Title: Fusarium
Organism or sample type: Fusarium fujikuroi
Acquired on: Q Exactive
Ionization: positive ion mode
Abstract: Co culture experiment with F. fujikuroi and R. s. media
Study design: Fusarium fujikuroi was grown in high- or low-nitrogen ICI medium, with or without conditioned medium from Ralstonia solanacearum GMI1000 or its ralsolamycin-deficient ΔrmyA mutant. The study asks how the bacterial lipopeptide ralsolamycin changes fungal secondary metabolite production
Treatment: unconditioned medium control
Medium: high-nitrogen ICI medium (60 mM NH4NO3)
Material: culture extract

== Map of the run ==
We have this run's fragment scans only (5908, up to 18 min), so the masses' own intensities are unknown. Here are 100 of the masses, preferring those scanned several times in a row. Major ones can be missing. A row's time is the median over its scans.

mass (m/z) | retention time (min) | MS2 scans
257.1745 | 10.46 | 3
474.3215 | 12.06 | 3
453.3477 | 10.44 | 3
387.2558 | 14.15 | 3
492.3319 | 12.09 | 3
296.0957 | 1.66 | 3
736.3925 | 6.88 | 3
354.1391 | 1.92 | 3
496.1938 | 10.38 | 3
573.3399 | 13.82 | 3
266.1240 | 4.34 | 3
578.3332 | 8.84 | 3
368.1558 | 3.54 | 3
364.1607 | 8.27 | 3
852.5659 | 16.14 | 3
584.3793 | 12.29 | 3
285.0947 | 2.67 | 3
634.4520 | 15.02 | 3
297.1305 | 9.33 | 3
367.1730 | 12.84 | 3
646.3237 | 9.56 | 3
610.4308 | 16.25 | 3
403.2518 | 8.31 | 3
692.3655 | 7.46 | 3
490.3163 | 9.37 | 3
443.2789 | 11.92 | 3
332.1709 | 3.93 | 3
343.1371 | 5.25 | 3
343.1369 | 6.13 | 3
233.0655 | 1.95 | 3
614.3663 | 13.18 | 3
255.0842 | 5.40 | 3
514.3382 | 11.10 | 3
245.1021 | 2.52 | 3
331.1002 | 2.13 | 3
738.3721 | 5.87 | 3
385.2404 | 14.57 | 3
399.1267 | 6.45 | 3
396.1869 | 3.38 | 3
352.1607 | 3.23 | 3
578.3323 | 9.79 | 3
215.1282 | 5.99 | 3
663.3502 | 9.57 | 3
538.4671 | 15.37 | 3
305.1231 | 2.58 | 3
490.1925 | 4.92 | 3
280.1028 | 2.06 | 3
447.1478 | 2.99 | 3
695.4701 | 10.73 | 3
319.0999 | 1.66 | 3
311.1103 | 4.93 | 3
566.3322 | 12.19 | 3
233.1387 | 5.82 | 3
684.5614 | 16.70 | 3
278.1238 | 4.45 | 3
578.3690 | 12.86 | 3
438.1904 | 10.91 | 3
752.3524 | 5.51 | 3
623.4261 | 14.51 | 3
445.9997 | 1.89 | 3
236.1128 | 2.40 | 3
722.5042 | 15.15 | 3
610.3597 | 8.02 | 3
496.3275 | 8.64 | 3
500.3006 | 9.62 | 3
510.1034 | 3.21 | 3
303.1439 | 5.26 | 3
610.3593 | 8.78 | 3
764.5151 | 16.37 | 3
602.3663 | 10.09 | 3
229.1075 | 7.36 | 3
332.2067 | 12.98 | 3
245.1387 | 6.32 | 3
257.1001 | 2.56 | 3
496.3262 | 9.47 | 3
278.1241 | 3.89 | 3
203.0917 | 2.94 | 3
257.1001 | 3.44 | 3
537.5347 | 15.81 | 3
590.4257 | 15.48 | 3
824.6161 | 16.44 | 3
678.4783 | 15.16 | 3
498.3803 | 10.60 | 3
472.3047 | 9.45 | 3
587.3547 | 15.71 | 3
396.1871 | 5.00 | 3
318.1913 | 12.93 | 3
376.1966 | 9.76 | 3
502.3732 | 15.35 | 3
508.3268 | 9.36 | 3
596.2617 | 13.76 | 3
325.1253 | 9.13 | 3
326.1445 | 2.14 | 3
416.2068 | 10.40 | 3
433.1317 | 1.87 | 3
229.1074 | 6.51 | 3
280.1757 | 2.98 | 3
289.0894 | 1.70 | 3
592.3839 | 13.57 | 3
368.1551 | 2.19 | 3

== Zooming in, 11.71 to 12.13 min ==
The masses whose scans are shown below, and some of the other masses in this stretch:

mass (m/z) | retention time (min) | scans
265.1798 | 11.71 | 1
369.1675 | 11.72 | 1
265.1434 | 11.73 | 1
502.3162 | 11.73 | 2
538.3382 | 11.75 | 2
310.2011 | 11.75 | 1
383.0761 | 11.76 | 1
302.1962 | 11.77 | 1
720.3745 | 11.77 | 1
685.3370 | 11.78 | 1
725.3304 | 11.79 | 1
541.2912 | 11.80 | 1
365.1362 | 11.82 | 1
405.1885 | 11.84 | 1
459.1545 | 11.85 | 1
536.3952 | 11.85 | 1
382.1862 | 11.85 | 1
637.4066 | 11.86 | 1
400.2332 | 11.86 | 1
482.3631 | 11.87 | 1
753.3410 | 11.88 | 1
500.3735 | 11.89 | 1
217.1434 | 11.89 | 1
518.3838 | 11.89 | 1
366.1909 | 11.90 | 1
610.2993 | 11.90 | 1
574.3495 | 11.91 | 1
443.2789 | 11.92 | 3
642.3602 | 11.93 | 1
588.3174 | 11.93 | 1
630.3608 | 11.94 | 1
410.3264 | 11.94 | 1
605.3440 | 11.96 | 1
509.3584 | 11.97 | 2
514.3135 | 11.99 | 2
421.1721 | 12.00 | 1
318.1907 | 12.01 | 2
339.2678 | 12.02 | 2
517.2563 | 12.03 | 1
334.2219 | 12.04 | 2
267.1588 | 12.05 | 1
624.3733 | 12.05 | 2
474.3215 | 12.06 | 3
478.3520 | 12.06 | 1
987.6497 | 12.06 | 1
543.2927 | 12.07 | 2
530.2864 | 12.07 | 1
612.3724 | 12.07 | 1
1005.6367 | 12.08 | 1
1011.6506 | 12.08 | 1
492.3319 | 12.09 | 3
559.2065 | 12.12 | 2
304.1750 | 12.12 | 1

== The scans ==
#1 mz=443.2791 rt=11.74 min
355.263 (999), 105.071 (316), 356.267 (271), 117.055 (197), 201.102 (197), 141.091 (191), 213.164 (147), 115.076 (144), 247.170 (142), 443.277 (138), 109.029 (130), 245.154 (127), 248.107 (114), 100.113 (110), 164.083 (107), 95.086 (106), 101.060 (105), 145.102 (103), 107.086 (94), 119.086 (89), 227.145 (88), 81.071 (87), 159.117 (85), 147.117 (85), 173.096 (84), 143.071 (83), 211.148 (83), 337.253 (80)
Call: Fragment formulas: 355.263 C24H35O2+, 213.164 C16H21+, 141.091 C8H13O2+, 117.055 C5H9O3+, 115.076 C6H11O2+, 105.071 C8H9+. Ion formula probably C27H39O5+. Confidence 0.54.
Candidates for C27H42O7 [M+H-2H2O]+, with the chance of each:
CC(=O)C(=O)OC1CCC2(C)C(C1)CC(O)C1C2CC(O)C2(C)C(C(C)CCC(=O)O)CCC12, p=23%
COC(=O)CCC(C)C1CCC2C3C(OC=O)CC4CC(O)CCC4(C)C3CC(OC=O)C12C, p=4%
not listed, p=73%

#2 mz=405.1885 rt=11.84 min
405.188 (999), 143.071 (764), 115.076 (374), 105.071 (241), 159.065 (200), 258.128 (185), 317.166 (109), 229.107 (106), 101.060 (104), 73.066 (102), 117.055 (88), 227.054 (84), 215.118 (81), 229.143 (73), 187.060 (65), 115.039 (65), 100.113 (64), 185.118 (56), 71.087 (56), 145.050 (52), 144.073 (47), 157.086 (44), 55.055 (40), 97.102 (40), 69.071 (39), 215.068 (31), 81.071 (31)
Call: Likely formula C20H30O7 ([M+Na]+, ion C20H30NaO7+). Another ion of the same compound would help confirm this. Confidence 0.85.

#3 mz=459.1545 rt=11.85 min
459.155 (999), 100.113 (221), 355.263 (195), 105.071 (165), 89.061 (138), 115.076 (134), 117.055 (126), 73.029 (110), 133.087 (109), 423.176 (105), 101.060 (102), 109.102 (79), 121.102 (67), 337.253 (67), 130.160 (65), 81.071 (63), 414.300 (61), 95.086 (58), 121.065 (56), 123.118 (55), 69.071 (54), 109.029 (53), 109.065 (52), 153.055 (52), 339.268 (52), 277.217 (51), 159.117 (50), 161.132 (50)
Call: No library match. Formula: undetermined. Fragments with one fitting formula: 117.055 C5H9O3+, 115.076 C6H11O2+, 105.071 C8H9+, 100.113 C6H14N+, 89.061 C4H9O2+. Commonly read as 89.061 (polyethylene glycol unit), though other structures fit.

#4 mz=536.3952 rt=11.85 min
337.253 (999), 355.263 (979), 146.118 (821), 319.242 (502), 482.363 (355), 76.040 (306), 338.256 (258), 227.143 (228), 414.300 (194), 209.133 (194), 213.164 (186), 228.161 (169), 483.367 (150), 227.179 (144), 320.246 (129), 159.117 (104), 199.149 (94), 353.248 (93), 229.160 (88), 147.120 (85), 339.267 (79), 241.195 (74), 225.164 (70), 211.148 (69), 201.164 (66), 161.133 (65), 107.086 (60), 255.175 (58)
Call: Peaks explained: 482.363 C31H48NO3+, 227.143 C16H19O+, 213.164 C16H21+, 209.133 C16H17+, 146.118 C7H16NO2+, 76.040 C2H6NO2+. The ion is C31H54NO6+.

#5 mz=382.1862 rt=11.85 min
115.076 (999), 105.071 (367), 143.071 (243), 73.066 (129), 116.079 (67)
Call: Ion formula probably C19H28NO7+. Confidence 0.63.

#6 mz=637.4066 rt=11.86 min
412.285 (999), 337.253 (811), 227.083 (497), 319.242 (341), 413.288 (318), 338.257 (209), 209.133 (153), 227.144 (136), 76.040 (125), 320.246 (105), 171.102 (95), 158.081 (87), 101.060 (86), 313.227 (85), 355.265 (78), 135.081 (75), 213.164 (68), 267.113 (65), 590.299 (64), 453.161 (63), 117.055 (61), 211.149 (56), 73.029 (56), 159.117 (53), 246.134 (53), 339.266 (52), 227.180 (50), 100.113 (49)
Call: Ion formula probably C34H57N2O9+. Confidence 0.72.

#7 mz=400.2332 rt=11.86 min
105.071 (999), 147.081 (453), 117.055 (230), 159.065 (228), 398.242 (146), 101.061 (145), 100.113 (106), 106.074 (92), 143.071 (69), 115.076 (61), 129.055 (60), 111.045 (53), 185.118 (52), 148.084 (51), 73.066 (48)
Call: Appears at about the same time as scan 2, and together they fit one molecule, C20H30O7, as [M+Na]+ there and [M+NH4]+ here. That would make the ion C20H34NO7+.

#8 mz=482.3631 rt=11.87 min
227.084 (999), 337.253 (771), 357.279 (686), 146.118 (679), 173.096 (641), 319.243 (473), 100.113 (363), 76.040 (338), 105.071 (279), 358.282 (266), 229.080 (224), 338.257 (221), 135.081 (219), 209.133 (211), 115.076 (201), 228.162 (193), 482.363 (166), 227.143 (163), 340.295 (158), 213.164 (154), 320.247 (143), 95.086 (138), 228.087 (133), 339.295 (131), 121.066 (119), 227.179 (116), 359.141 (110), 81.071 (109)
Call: Ion formula probably C31H48NO3+. Another ion of the same compound would help confirm this. Confidence 0.74.

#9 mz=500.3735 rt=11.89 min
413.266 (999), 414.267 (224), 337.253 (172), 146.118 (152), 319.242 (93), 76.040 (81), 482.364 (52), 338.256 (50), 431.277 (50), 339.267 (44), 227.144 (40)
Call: Ion formula probably C31H50NO4+.

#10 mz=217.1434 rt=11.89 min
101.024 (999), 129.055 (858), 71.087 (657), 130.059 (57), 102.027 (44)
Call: Likely formula C11H20O4 ([M+H]+, ion C11H21O4+). Confidence 0.97.

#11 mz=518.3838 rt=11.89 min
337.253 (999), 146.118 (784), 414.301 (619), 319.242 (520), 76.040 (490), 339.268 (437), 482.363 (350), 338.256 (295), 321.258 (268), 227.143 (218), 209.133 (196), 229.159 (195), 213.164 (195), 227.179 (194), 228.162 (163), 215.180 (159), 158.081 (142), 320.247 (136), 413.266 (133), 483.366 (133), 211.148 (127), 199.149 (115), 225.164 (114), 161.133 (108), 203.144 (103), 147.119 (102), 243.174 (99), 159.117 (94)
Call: Ion formula probably C31H52NO5+. This scan alone may not settle the call. Confidence 0.82.

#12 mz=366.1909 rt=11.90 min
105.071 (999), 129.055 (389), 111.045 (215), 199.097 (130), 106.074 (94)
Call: Fragment formulas: 199.097 C10H15O4+, 129.055 C6H9O3+, 111.045 C6H7O2+, 105.071 C8H9+. Ion formula probably C19H28NO6+. Confidence 0.55.

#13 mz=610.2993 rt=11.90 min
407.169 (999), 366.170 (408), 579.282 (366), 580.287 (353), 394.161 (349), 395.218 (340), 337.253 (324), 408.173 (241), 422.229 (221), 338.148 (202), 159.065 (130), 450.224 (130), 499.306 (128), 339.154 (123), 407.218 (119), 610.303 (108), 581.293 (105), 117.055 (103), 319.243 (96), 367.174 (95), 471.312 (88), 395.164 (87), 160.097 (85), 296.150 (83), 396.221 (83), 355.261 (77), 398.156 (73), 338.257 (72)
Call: Likely formula C33H41N5O5 ([M+Na]+, ion C33H41N5NaO5+). Another ion of the same compound would help confirm this. Confidence 0.85.

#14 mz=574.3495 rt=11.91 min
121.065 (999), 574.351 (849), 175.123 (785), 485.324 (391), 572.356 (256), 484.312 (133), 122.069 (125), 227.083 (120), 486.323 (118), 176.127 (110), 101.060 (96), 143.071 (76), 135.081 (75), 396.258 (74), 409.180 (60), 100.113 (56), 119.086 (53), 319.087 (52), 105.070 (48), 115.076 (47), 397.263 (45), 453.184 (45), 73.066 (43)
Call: Ion formula probably C31H53KNO6+. Another ion of the same compound would help confirm this.

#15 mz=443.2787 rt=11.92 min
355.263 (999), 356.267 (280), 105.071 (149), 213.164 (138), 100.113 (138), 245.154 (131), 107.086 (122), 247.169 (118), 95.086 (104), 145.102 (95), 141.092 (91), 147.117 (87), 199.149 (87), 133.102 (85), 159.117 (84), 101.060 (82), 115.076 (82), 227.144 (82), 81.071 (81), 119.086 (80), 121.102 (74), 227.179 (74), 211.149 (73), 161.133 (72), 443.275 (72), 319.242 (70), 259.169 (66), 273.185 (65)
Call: Ion formula probably C27H39O5+. Confidence 0.54.
Candidates for C27H42O7 [M+H-2H2O]+, with the chance of each:
CC(=O)C(=O)OC1CCC2(C)C(C1)CC(O)C1C2CC(O)C2(C)C(C(C)CCC(=O)O)CCC12, p=23%
COC(=O)CCC(C)C1CCC2C3C(OC=O)CC4CC(O)CCC4(C)C3CC(OC=O)C12C, p=4%
not listed, p=73%

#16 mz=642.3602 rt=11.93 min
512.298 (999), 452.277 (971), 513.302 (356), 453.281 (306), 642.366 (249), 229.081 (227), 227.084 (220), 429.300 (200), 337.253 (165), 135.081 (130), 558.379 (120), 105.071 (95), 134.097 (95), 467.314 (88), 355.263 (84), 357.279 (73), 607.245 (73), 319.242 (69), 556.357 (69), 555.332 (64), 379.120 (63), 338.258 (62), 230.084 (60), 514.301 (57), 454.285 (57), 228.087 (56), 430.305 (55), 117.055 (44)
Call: Peaks explained: 512.298 C28H43NNaO6+, 452.277 C26H39NNaO4+, 135.081 C9H11O+, 105.071 C8H9+. Ion formula probably C34H53NNaO9+. Confidence 0.52.

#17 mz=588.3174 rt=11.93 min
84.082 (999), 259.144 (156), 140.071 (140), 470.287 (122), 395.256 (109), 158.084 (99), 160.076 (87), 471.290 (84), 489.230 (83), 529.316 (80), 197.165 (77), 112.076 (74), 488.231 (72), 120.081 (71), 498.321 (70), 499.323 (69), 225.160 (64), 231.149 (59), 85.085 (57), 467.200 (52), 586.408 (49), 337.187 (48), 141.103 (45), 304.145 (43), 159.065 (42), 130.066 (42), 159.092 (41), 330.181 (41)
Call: Elutes with scan 13, and together they fit one molecule, C33H41N5O5, as [M+Na]+ there and [M+H]+ here. So this ion is probably C33H42N5O5+.

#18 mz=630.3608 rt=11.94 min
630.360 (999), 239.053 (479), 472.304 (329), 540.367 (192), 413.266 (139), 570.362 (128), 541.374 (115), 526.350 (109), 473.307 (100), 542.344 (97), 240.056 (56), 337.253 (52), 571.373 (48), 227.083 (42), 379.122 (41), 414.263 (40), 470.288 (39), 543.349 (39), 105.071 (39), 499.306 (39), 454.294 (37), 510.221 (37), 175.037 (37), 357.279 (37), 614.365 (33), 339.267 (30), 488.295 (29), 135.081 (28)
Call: Likely formula C33H53NO9 ([M+Na]+, ion C33H53NNaO9+). Another ion of the same compound would help confirm this. Confidence 0.75.

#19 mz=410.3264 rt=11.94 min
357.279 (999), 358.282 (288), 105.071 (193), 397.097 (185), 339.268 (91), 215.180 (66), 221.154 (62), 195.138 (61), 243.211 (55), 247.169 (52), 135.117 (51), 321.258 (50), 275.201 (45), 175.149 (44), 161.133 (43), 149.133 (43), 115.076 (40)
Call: C24H40O4, [M+NH4]+: Deoxycholic acid or an isomer (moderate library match). C1(O)CC2C(CCC3CC(O)CCC32C)C2CCC(C(C)CCC(=O)O)C12C Could also be ChenoDeoxyCholic acid (CC(CCC(=O)O)C1CCC2C3C(O)CC4CC(O)CCC4(C)C3CCC12C). Compound class: Lipids and lipid-like molecules / Steroids and steroid derivatives.

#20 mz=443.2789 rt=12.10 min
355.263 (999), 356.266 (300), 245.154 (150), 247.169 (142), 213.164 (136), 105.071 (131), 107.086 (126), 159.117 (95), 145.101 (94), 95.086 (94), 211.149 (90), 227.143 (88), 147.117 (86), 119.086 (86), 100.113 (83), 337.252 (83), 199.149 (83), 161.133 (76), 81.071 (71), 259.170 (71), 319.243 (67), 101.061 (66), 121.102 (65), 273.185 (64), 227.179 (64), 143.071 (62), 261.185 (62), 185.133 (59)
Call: Ion formula probably C27H39O5+. Confidence 0.54.
Candidates for C27H42O7 [M+H-2H2O]+, with the chance of each:
CC(=O)C(=O)OC1CCC2(C)C(C1)CC(O)C1C2CC(O)C2(C)C(C(C)CCC(=O)O)CCC12, p=23%
COC(=O)CCC(C)C1CCC2C3C(OC=O)CC4CC(O)CCC4(C)C3CC(OC=O)C12C, p=4%
not listed, p=73%

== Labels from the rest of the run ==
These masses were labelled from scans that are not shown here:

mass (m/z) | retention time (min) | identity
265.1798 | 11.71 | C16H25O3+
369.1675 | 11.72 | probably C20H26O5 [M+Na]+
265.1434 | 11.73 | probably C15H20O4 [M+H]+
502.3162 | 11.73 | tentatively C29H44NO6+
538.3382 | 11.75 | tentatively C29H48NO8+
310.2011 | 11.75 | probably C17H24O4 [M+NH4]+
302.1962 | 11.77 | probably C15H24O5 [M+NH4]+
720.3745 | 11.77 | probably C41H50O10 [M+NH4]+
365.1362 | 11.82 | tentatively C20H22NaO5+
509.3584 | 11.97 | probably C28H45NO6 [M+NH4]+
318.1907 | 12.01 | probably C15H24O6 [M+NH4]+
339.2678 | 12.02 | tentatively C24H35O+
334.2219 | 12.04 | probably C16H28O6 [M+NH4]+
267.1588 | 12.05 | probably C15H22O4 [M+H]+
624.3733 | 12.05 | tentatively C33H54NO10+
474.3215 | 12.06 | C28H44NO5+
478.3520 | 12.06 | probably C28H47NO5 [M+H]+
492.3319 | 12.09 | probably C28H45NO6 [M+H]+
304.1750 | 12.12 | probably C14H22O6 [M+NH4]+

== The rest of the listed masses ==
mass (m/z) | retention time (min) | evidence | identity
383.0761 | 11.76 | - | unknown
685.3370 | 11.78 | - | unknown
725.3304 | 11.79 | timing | probably [M+Na]+ of the molecule that gives 720.3745 (C41H50O10)
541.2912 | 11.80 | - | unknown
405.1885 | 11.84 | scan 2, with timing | probably [M+Na]+ of the molecule that gives 400.2332 (C20H30O7)
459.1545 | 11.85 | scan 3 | unknown
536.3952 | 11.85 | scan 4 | probably C31H54NO6+
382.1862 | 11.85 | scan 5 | tentatively C19H28NO7+
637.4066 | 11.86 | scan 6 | tentatively C34H57N2O9+
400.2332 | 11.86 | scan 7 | probably C20H30O7 [M+NH4]+
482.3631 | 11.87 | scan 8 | tentatively C31H48NO3+
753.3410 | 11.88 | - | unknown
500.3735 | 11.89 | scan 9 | tentatively C31H50NO4+
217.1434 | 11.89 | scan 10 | probably C11H20O4 [M+H]+
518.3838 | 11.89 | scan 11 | tentatively C31H52NO5+
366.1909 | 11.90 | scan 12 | tentatively C19H28NO6+
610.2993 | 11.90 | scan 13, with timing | probably [M+Na]+ of the molecule that gives 588.3174 (C33H41N5O5)
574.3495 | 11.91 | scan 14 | tentatively C31H53KNO6+
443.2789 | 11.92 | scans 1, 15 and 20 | tentatively C27H39O5+
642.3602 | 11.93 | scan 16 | tentatively C34H53NNaO9+
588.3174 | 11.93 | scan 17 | probably C33H41N5O5 [M+H]+
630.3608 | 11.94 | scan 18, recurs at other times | probably C33H53NO9 [M+Na]+ (perhaps background, or a peak's tail)
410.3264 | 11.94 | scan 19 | tentatively Deoxycholic acid or an isomer, C24H40O4 [M+NH4]+
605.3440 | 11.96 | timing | probably [M+NH4]+ of the molecule that gives 588.3174 (C33H41N5O5)
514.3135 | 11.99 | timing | probably [M+Na]+ of the molecule that gives 509.3584 (C28H45NO6)
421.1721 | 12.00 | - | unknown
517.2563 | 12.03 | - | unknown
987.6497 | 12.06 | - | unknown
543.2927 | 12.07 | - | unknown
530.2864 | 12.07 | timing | probably [M+K]+ of the molecule that gives 492.3319 (C28H45NO6)
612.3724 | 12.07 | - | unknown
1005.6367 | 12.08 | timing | probably [2M+Na]+ of the molecule that gives 492.3319 (C28H45NO6)
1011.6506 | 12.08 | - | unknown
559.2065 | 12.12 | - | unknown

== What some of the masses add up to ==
- At 11.77 min, 2 masses probably come from one molecule, C41H50O10: 720.3745 [M+NH4]+ and 725.3304 [M+Na]+.
- At 11.86 min, 2 masses probably come from one molecule, C20H30O7: 400.2332 [M+NH4]+ and 405.1885 [M+Na]+.
- At 11.93 min, 3 masses probably come from one molecule, C33H41N5O5: 588.3174 [M+H]+, 610.2993 [M+Na]+ and 605.3440 [M+NH4]+.
- At 11.97 min, 2 masses probably come from one molecule, C28H45NO6: 509.3584 [M+NH4]+ and 514.3135 [M+Na]+.
- At 12.09 min, 3 masses probably come from one molecule, C28H45NO6: 492.3319 [M+H]+, 530.2864 [M+K]+ and 1005.6367 [2M+Na]+.